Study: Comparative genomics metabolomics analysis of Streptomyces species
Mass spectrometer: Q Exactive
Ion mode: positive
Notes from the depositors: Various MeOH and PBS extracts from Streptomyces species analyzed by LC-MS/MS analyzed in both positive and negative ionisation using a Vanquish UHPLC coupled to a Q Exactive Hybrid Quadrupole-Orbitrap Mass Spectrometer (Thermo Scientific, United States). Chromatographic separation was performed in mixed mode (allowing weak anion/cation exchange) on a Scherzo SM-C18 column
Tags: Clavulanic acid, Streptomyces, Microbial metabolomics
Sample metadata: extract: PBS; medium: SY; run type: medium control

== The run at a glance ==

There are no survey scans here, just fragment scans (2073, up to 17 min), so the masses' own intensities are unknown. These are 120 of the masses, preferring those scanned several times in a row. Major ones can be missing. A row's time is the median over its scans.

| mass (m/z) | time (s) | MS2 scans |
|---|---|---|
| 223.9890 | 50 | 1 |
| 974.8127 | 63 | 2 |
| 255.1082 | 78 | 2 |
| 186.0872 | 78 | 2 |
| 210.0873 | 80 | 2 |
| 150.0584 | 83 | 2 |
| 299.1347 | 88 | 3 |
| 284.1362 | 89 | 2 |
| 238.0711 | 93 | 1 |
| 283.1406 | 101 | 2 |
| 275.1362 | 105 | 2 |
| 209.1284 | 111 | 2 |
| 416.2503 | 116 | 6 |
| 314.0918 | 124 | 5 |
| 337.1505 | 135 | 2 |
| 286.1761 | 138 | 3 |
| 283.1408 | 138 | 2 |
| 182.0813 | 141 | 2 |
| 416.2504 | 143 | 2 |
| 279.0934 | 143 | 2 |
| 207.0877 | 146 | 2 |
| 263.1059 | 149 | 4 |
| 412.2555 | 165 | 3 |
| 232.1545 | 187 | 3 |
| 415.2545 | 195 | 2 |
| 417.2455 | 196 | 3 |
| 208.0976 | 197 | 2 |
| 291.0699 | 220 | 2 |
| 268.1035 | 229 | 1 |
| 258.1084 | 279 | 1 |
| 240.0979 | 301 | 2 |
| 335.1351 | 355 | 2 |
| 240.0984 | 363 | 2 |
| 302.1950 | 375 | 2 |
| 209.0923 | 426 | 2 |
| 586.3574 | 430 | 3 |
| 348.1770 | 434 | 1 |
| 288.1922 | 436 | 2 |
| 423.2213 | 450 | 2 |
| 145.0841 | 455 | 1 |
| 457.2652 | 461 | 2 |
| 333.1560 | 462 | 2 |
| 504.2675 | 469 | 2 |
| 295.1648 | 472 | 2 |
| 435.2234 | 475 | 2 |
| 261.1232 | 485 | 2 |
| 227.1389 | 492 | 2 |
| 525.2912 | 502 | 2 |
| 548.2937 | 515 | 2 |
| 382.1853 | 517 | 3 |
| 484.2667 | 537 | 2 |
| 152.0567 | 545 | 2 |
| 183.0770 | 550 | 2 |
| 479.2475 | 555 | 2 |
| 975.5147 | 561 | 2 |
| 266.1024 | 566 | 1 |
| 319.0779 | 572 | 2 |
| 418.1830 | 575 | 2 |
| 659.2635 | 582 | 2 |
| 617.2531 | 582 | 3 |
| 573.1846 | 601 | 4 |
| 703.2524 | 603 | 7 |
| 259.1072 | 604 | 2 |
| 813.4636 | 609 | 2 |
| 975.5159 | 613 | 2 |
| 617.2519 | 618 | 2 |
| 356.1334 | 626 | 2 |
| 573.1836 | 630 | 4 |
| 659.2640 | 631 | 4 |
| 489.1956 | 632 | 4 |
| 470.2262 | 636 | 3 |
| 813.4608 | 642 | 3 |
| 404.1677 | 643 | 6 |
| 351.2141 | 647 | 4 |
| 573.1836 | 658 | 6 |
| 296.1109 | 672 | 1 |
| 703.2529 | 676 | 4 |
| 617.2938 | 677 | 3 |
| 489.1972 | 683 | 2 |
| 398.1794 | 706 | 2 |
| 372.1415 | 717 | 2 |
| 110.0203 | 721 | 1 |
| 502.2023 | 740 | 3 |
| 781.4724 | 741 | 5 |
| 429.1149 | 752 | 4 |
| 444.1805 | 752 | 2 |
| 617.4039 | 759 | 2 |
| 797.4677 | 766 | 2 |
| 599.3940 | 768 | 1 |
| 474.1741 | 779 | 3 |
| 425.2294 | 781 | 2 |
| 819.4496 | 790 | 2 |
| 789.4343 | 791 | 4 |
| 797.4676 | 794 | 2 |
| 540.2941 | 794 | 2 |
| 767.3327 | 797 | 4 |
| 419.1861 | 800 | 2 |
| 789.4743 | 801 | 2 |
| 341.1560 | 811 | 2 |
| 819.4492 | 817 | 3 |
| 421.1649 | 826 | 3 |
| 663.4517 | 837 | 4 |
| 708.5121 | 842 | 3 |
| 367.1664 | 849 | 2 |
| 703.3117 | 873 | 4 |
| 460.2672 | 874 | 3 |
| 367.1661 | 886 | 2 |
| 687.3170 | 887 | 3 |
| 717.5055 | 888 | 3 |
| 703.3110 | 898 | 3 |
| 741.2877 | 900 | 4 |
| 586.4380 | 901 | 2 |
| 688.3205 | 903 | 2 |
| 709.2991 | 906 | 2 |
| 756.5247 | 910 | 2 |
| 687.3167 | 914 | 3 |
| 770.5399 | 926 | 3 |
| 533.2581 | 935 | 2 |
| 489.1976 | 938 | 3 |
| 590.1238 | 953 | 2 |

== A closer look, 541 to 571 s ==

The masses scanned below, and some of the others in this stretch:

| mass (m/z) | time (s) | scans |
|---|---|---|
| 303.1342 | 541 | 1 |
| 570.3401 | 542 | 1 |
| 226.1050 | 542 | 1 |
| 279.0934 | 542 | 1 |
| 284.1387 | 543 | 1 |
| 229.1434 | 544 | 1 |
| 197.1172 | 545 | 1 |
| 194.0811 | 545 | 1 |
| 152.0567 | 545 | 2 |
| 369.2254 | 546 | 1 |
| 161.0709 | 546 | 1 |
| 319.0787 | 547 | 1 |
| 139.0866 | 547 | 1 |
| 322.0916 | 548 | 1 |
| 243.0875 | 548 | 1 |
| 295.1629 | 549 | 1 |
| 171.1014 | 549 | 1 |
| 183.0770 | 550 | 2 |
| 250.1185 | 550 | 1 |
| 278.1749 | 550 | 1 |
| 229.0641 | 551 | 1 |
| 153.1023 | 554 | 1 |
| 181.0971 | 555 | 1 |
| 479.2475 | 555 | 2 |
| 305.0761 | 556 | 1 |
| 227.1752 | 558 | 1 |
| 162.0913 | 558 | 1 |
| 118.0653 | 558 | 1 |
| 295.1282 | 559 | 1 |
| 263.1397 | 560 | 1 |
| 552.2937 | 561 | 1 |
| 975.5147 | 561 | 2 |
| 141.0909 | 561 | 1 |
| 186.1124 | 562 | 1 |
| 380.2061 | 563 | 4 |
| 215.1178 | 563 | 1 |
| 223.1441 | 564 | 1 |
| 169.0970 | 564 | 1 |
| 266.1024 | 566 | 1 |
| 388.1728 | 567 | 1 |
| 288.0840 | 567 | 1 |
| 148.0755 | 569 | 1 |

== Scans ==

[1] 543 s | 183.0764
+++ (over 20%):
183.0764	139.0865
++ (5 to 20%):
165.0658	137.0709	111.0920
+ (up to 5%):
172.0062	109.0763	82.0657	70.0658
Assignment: Ion C8H11N2O3+, likely [M+H]+ of C8H10N2O3; structure open. Estimated probability 0.70.
Peak formulas, by exact mass:
- 111.0920 = C6H11N2+ loss of C2O3
- 137.0709 = C7H9N2O+ loss of CH2O2
- 139.0865 = C7H11N2O+ loss of CO2
- 165.0658 = C8H9N2O2+ loss of H2O
- 183.0764 = precursor

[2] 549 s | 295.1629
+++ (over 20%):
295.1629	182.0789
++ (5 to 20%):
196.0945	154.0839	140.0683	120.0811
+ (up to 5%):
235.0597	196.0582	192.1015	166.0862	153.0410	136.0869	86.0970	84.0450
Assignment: Ion C13H24N2NaO4+, likely [M+Na]+ of C13H24N2O4; structure open. Estimated probability 0.94. Class: Carboxylic acids and derivatives.
Peak formulas, by exact mass:
- 84.0450 = C4H6NO+
- 86.0970 = C5H12N+
- 120.0811 = C8H10N+
- 140.0683 = C5H11NNaO2+
- 154.0839 = C6H13NNaO2+
- 166.0862 = C9H12NO2+
- 182.0789 = C7H13NNaO3+
- 192.1015 = C11H14NO2+
- 196.0582 = C7H11NNaO4+ loss of C6H13N
- 196.0945 = C8H15NNaO3+ loss of C5H9NO
- 295.1629 = precursor

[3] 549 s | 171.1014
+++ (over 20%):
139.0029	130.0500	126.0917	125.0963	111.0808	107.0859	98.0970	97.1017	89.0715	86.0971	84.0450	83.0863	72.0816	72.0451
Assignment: Losses from the precursor: CH2O2 to 125.0963, C2H4O2 to 111.0808, CH2O2 + H2O to 107.0859, C2H2O3 to 97.1017. Fragments with one fitting formula: 126.0917 C7H12NO+, 125.0963 C8H13O+, 111.0808 C7H11O+, 107.0859 C8H11+, 98.0970 C6H12N+, 97.1017 C7H13+, 83.0863 C6H11+. No confident formula. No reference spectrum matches.

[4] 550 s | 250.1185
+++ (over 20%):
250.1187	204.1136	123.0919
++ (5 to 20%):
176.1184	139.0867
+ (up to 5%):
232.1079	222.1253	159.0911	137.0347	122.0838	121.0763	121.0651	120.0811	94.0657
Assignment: Ion formula C12H16N3O3+; adduct and structure open. Estimated probability 0.96. Class: Carboxylic acids and derivatives.
Peak formulas, by exact mass:
- 120.0811 = C8H10N+
- 121.0763 = C7H9N2+
- 123.0919 = C7H11N2+
- 139.0867 = C7H11N2O+
- 176.1184 = C10H14N3+ loss of C2H2O3
- 204.1136 = C11H14N3O+ loss of CH2O2
- 250.1187 = precursor

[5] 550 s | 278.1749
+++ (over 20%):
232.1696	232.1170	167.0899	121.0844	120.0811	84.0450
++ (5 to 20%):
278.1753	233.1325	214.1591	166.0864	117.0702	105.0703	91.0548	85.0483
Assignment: Ion C16H24NO3+, likely [M+H]+ of C16H23NO3; structure open. Estimated probability 0.93. Class: Carboxylic acids and derivatives.
Peak formulas, by exact mass:
- 84.0450 = C4H6NO+
- 91.0548 = C7H7+
- 105.0703 = C8H9+
- 117.0702 = C9H9+
- 120.0811 = C8H10N+
- 166.0864 = C9H12NO2+
- 214.1591 = C15H20N+ loss of CH2O2 + H2O
- 232.1696 = C15H22NO+ loss of CH2O2
- 278.1753 = precursor
Possible structures for C16H23NO3 [M+H]+ (probability):
- 2-(2,4-dimethylpentanoylamino)-3-phenylpropanoic acid, CC(C)CC(C)C(=O)NC(Cc1ccccc1)C(=O)O: 19%
- Phe-C7:0, CCCCCCC(=O)NC(Cc1ccccc1)C(=O)O: 7%
- CCC(C)C(C)C(=O)NC(Cc1ccccc1)C(=O)O: 7%
- 3-phenyl-2-(2,3,3-trimethylbutanoylamino)propanoic acid, CC(C(=O)NC(Cc1ccccc1)C(=O)O)C(C)(C)C: 4%
- none of these: 63%

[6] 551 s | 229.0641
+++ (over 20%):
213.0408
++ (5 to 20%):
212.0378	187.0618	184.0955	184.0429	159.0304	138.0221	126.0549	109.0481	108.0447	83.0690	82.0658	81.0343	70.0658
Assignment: Ion formula C9H13N2O3S+; adduct and structure open. This scan alone may not settle the call. Much of the strong signal is not assigned to this ion.

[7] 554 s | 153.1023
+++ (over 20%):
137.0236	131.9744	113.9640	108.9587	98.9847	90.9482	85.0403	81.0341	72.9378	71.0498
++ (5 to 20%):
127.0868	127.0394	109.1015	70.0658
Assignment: Best ion formula, uncertain: C8H13N2O+. The call may need more than this one scan. Much of the strong signal is not assigned to this ion.

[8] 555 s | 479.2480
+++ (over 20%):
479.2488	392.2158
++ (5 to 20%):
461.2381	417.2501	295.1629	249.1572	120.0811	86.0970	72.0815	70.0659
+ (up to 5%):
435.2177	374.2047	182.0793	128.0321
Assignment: Losses from the precursor: H2O to 461.2381. Fragments with one fitting formula: 120.0811 C8H10N+, 86.0970 C5H12N+, 72.0815 C4H10N+. Often a marker: 120.0811 (phenylalanine immonium), 86.0970 (leucine or isoleucine immonium); isomers are possible. Tentative formulas, best first: C21H36N4NaO7+, score 0.10. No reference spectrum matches.

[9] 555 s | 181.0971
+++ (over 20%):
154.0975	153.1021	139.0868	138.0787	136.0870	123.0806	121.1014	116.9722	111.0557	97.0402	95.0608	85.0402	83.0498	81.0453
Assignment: Best ion formula, uncertain: C9H13N2O2+. Estimated probability 0.55.
Peak formulas, by exact mass:
- 81.0453 = C4H5N2+
- 83.0498 = C5H7O+ loss of C4H6N2O
- 85.0402 = C3H5N2O+ loss of C6H8O
- 95.0608 = C5H7N2+ loss of C4H6O2
- 97.0402 = C4H5N2O+ loss of C5H8O
- 111.0557 = C5H7N2O+ loss of C4H6O
- 123.0806 = C8H11O+ loss of CH2N2O
- 138.0787 = C7H10N2O+•
- 139.0868 = C7H11N2O+ loss of C2H2O
- 153.1021 = C8H13N2O+ loss of CO

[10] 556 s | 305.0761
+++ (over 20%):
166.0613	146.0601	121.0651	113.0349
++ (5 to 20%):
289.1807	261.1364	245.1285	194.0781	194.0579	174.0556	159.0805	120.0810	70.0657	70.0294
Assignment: Best ion formula, uncertain: C14H13N2O6+. This scan alone may not settle the call. Estimated probability 0.68.
Peak formulas, by exact mass:
- 70.0294 = C3H4NO+
- 70.0657 = C4H8N+
- 113.0349 = C4H5N2O2+
- 120.0810 = C8H10N+
- 121.0651 = C8H9O+
- 146.0601 = C9H8NO+
- 159.0805 = C11H11O+
- 174.0556 = C10H8NO2+
- 194.0579 = C10H10O4+•
Possible structures for C14H12N2O6 [M+H]+ (probability):
- 2-(2-oxo-1,2-dihydroquinoline-4-carboxamido)succinic acid, O=C(O)CC(NC(=O)c1cc(O)nc2ccccc12)C(=O)O: 24%
- O=C(O)C=CC(=O)Nc1cccc(NC(=O)C=CC(=O)O)c1: 7%
- none of these: 69%

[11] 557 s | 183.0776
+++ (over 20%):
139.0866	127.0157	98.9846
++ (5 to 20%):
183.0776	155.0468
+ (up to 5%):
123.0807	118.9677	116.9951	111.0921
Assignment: Best structure, with high confidence: Triethyl phosphate, CCOP(=O)(OCC)OCC (C6H15O4P, [M+H]+). Estimated probability 0.96. Class: Organic phosphoric acids and derivatives.
Peak formulas, by exact mass:
- 98.9846 = H4O4P+ loss of C6H12
- 127.0157 = C2H8O4P+ loss of C4H8
- 155.0468 = C4H12O4P+ loss of C2H4
- 183.0776 = precursor
Possible structures for C6H15O4P [M+H]+ (probability):
- Triethyl phosphate, CCOP(=O)(OCC)OCC: 96%
- none of these: 4%

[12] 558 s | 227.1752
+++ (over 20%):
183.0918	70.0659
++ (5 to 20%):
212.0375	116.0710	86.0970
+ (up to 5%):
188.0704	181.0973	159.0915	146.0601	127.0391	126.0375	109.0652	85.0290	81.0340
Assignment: Best ion formula, uncertain: C12H23N2O2+. Much of the strong signal is not assigned to this ion.

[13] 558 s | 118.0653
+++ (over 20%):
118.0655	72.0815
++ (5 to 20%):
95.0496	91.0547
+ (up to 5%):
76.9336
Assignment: Best ion formula, uncertain: C8H8N+.

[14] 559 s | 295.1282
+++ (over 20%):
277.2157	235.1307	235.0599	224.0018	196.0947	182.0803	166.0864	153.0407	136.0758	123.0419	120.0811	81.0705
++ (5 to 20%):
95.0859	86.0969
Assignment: Losses from the precursor: C5H7NO3 to 166.0864. Fragments with one fitting formula: 136.0758 C8H10NO+, 120.0811 C8H10N+, 95.0859 C7H11+, 86.0969 C5H12N+, 81.0705 C6H9+. Often a marker: 136.0758 (tyrosine immonium), 120.0811 (phenylalanine immonium), 86.0969 (leucine or isoleucine immonium); isomers are possible. No confident formula. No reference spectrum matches.

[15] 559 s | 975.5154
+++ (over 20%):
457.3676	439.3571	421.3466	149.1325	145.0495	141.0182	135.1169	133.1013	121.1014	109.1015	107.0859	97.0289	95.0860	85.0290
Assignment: Ion C48H79O20+, likely [M+H]+ of C48H78O20; structure open. Estimated probability 0.92.
Peak formulas, by exact mass:
- 85.0290 = C4H5O2+
- 95.0860 = C7H11+
- 97.0289 = C5H5O2+
- 107.0859 = C8H11+
- 109.1015 = C8H13+
- 121.1014 = C9H13+
- 133.1013 = C10H13+
- 135.1169 = C10H15+
- 141.0182 = C6H5O4+
- 145.0495 = C6H9O4+
- 149.1325 = C11H17+
- 421.3466 = C30H45O+
- 439.3571 = C30H47O2+
- 457.3676 = C30H49O3+

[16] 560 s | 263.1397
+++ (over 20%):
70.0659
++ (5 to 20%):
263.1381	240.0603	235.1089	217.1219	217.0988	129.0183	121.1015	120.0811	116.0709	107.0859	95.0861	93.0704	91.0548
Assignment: Best ion formula, uncertain: C14H19N2O3+. Estimated probability 0.53. Class: Carboxylic acids and derivatives.
Peak formulas, by exact mass:
- 70.0659 = C4H8N+
- 91.0548 = C7H7+
- 93.0704 = C7H9+
- 95.0861 = C7H11+
- 107.0859 = C8H11+
- 116.0709 = C5H10NO2+
- 120.0811 = C8H10N+
- 121.1015 = C9H13+
- 235.1089 = C12H15N2O3+ loss of C2H4
- 263.1381 = precursor

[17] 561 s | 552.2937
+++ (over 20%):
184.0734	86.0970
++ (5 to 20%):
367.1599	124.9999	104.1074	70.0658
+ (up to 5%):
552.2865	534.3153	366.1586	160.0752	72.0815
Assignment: Fragments with one fitting formula: 104.1074 C5H14NO+, 86.0970 C5H12N+, 70.0658 C4H8N+. No confident formula. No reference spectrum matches.

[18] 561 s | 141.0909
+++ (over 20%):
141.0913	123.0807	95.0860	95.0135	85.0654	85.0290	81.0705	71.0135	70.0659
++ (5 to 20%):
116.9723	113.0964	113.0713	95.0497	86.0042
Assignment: Losses from the precursor: H2O to 123.0807, CH2O2 to 95.0860, C4H8 to 85.0290, C2H4O2 to 81.0705. Fragments with one fitting formula: 123.0807 C8H11O+, 113.0964 C7H13O+, 113.0713 C5H9N2O+, 95.0860 C7H11+, 95.0497 C6H7O+, 85.0654 C5H9O+, 85.0290 C4H5O2+, 81.0705 C6H9+, 71.0135 C3H3O2+, 70.0659 C4H8N+. Often a marker: 70.0659 (proline immonium); isomers are possible. No confident formula. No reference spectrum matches.

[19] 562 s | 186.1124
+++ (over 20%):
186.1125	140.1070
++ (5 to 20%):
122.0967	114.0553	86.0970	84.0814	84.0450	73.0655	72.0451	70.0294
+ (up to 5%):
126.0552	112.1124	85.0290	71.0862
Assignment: Ion formula C9H16NO3+; adduct and structure open. Estimated probability 1.00. Class: Carboxylic acids and derivatives.
Peak formulas, by exact mass:
- 70.0294 = C3H4NO+
- 72.0451 = C3H6NO+
- 73.0655 = C4H9O+
- 84.0450 = C4H6NO+
- 84.0814 = C5H10N+
- 85.0290 = C4H5O2+
- 86.0970 = C5H12N+
- 112.1124 = C7H14N+ loss of C2H2O3
- 114.0553 = C5H8NO2+ loss of C4H8O
- 122.0967 = C8H12N+ loss of CH2O2 + H2O
- 140.1070 = C8H14NO+ loss of CH2O2
- 186.1125 = precursor

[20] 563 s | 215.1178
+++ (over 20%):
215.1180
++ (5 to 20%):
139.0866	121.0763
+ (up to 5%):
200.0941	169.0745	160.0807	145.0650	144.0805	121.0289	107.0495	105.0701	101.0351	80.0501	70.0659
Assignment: Ion C13H15N2O+, likely [M+H]+ of C13H14N2O; structure open. Estimated probability 0.93.
Peak formulas, by exact mass:
- 70.0659 = C4H8N+
- 80.0501 = C5H6N+
- 105.0701 = C8H9+
- 107.0495 = C7H7O+
- 121.0763 = C7H9N2+ loss of C6H6O
- 139.0866 = C7H11N2O+ loss of C6H4
- 144.0805 = C10H10N+ loss of C3H5NO
- 145.0650 = C10H9O+ loss of C3H6N2
- 215.1180 = precursor
Possible structures for C13H14N2O [M+H]+ (probability):
- 4-[(5,6-dimethylpyrazin-2-yl)methyl]phenol, Cc1ncc(Cc2ccc(O)cc2)nc1C: 16%
- Cc1cnc(C)c(Cc2ccc(O)cc2)n1 (in silico): 4%
- none of these: 80%

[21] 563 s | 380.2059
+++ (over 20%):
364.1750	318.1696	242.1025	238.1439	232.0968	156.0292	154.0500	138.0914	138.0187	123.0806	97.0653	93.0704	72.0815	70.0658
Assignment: Ion C20H30NO6+, likely [M+H]+ of C20H29NO6; structure open. Estimated probability 0.86.
Peak formulas, by exact mass:
- 70.0658 = C4H8N+
- 72.0815 = C4H10N+
- 93.0704 = C7H9+
- 97.0653 = C6H9O+
- 123.0806 = C8H11O+
- 138.0187 = C6H4NO3+
- 138.0914 = C8H12NO+
- 154.0500 = C7H8NO3+
- 156.0292 = C6H6NO4+
- 232.0968 = C13H14NO3+
- 238.1439 = C13H20NO3+
- 242.1025 = C11H16NO5+
- 318.1696 = C18H24NO4+ loss of C2H6O2
- 364.1750 = C19H26NO6+ loss of CH4

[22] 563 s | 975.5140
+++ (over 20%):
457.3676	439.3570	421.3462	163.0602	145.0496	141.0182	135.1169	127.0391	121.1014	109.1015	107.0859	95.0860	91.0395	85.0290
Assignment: Ion C48H79O20+, likely [M+H]+ of C48H78O20; structure open. Estimated probability 0.90.
Peak formulas, by exact mass:
- 85.0290 = C4H5O2+
- 91.0395 = C3H7O3+
- 95.0860 = C7H11+
- 107.0859 = C8H11+
- 109.1015 = C8H13+
- 121.1014 = C9H13+
- 127.0391 = C6H7O3+
- 135.1169 = C10H15+
- 141.0182 = C6H5O4+
- 145.0496 = C6H9O4+
- 163.0602 = C6H11O5+
- 421.3462 = C30H45O+
- 439.3570 = C30H47O2+
- 457.3676 = C30H49O3+

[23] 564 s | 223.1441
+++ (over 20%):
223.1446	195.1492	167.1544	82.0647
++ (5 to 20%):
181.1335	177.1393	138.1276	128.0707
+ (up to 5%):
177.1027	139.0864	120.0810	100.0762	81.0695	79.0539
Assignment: Ion formula C12H19N2O2+; adduct and structure open. Estimated probability 1.00. Class: Carboxylic acids and derivatives.
Peak formulas, by exact mass:
- 82.0647 = C5H8N+
- 128.0707 = C6H10NO2+ loss of C6H9N
- 138.1276 = C9H16N+ loss of C3H3NO2
- 139.0864 = C7H11N2O+ loss of C5H8O
- 167.1544 = C10H19N2+ loss of C2O2
- 177.1027 = C10H13N2O+ loss of C2H6O
- 177.1393 = C11H17N2+ loss of CH2O2
- 181.1335 = C10H17N2O+ loss of C2H2O
- 195.1492 = C11H19N2O+ loss of CO
- 223.1446 = precursor

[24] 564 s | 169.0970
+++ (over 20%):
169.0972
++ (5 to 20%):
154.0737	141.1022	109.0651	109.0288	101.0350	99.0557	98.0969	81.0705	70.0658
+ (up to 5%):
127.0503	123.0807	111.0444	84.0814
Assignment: Best ion formula, uncertain: C8H13N2O2+. Estimated probability 0.84.
Peak formulas, by exact mass:
- 70.0658 = C4H8N+ loss of C4H5NO2
- 81.0705 = C6H9+ loss of C2H4N2O2
- 84.0814 = C5H10N+ loss of C3H3NO2
- 98.0969 = C6H12N+ loss of C2HNO2
- 99.0557 = C4H7N2O+ loss of C4H6O
- 101.0350 = C3H5N2O2+ loss of C5H8
- 109.0288 = C6H5O2+ loss of C2H8N2
- 109.0651 = C7H9O+ loss of CH4N2O
- 111.0444 = C6H7O2+ loss of C2H6N2
- 127.0503 = C5H7N2O2+ loss of C3H6
- 141.1022 = C7H13N2O+ loss of CO
- 154.0737 = C7H10N2O2+•
- 169.0972 = precursor

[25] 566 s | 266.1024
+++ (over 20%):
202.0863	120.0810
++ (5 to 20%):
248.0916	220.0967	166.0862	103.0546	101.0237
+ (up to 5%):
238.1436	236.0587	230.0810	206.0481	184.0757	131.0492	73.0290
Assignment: Ion formula C13H16NO5+; adduct and structure open. Estimated probability 1.00. Class: Carboxylic acids and derivatives.
Peak formulas, by exact mass:
- 101.0237 = C4H5O3+
- 103.0546 = C8H7+
- 120.0810 = C8H10N+
- 131.0492 = C9H7O+
- 166.0862 = C9H12NO2+
- 202.0863 = C12H12NO2+ loss of CH2O2 + H2O
- 220.0967 = C12H14NO3+ loss of CH2O2
- 248.0916 = C13H14NO4+ loss of H2O

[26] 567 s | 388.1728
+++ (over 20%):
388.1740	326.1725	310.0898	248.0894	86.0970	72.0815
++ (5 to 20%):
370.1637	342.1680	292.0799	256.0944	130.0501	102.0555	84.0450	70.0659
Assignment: Best ion formula, uncertain: C19H27NNaO6+. Estimated probability 0.67.
Peak formulas, by exact mass:
- 70.0659 = C4H8N+
- 72.0815 = C4H10N+
- 84.0450 = C4H6NO+
- 86.0970 = C5H12N+
- 102.0555 = C4H8NO2+
- 130.0501 = C5H8NO3+
- 248.0894 = C11H15NNaO4+
- 256.0944 = C13H15NNaO3+
- 292.0799 = C12H15NNaO6+ loss of C7H12
- 326.1725 = C18H25NNaO3+ loss of CH2O3
- 342.1680 = C18H25NNaO4+ loss of CH2O2
- 370.1637 = C19H25NNaO5+ loss of H2O
- 388.1740 = precursor
Possible structures for C19H27NO6 [M+Na]+ (probability):
- Harzianic acid, CCCC=CC=CC(O)=C1C(=O)C(CC(O)(C(=O)O)C(C)C)N(C)C1=O: 13%
- CCCC=CC=CC(O)=C1C(=O)NC(CC(O)(C(=O)O)C(C)CC)C1=O (in silico): 4%
- none of these: 83%

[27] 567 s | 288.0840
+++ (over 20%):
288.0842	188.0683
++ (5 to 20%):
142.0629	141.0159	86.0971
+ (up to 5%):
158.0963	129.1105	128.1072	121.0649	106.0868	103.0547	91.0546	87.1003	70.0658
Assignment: Ion C13H15NNaO5+, likely [M+Na]+ of C13H15NO5; structure open. Estimated probability 0.74.
Peak formulas, by exact mass:
- 70.0658 = C4H8N+
- 86.0971 = C5H12N+
- 91.0546 = C7H7+
- 103.0547 = C8H7+
- 121.0649 = C8H9O+
- 141.0159 = C4H6NaO4+
- 142.0629 = C8H9NNa+
- 158.0963 = C11H12N+
- 188.0683 = C9H11NNaO2+
- 288.0842 = precursor
Possible structures for C13H15NO5 [M+Na]+ (probability):
- N-succinyl-phenylalanine, O=C(O)CCC(=O)NC(Cc1ccccc1)C(=O)O: 32%
- 2-[(2-acetyloxyacetyl)amino]-3-phenylpropanoic acid, CC(=O)OCC(=O)NC(Cc1ccccc1)C(=O)O (in silico): 3%
- none of these: 65%

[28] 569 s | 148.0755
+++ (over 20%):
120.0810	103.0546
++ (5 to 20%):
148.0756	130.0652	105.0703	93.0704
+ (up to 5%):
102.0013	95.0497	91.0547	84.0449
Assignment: Ion formula C9H10NO+; adduct and structure open. Estimated probability 1.00.
Peak formulas, by exact mass:
- 84.0449 = C4H6NO+ loss of C5H4
- 93.0704 = C7H9+ loss of C2HNO
- 103.0546 = C8H7+ loss of CH3NO
- 105.0703 = C8H9+ loss of HNCO
- 120.0810 = C8H10N+ loss of CO
- 130.0652 = C9H8N+ loss of H2O
- 148.0756 = precursor

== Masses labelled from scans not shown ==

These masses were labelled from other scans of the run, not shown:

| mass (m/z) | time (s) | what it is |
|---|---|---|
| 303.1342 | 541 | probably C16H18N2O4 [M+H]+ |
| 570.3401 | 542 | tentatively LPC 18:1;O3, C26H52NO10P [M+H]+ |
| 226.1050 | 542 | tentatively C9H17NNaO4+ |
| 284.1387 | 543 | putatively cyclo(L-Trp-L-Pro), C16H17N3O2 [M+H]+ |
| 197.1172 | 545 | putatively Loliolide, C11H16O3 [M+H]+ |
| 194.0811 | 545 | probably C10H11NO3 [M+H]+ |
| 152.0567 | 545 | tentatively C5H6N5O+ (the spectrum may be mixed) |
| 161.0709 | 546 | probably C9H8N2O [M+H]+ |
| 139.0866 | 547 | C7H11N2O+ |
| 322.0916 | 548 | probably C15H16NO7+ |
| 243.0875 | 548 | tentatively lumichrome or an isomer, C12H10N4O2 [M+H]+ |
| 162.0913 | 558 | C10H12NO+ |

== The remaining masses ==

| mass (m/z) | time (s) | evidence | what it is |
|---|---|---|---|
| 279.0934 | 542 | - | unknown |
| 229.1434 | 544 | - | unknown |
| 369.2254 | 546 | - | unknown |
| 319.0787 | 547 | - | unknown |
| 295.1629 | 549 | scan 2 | probably C13H24N2O4 [M+Na]+ |
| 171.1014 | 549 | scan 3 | unknown |
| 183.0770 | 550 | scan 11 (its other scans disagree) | Triethyl phosphate, C6H15O4P [M+H]+, usually a lab contaminant |
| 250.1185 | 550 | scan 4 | C12H16N3O3+ |
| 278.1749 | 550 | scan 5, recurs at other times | probably C16H23NO3 [M+H]+ (perhaps background, or a peak's tail) |
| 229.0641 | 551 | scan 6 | probably C9H13N2O3S+ (the spectrum may be mixed) |
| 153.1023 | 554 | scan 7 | tentatively C8H13N2O+ (the spectrum may be mixed) |
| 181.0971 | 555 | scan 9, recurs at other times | tentatively C9H13N2O2+ (perhaps background, or a peak's tail) |
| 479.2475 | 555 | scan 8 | unknown |
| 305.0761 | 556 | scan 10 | tentatively C14H13N2O6+ |
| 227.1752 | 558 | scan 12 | tentatively C12H23N2O2+ (the spectrum may be mixed) |
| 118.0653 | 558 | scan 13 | tentatively C8H8N+ |
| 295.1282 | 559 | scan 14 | unknown |
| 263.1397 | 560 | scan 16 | tentatively C14H19N2O3+ |
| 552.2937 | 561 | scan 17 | unknown |
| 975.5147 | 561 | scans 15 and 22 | probably C48H78O20 [M+H]+ |
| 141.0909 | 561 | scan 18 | unknown |
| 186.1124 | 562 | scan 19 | C9H16NO3+ |
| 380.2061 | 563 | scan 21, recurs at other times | probably C20H29NO6 [M+H]+ (perhaps background, or a peak's tail) |
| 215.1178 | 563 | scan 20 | probably C13H14N2O [M+H]+ |
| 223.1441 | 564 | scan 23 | C12H19N2O2+ |
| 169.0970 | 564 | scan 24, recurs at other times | tentatively C8H13N2O2+ (perhaps background, or a peak's tail) |
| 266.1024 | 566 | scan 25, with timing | probably [M+H]+ of the molecule that gives 288.0840 (C13H15NO5) |
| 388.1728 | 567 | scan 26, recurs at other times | tentatively C19H27NNaO6+ (perhaps background, or a peak's tail) |
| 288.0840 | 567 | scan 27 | probably C13H15NO5 [M+Na]+ |
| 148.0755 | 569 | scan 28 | C9H10NO+ |

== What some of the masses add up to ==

- At 567 s, 2 masses probably come from one molecule, C13H15NO5: 288.0840 [M+Na]+ and 266.1024 [M+H]+.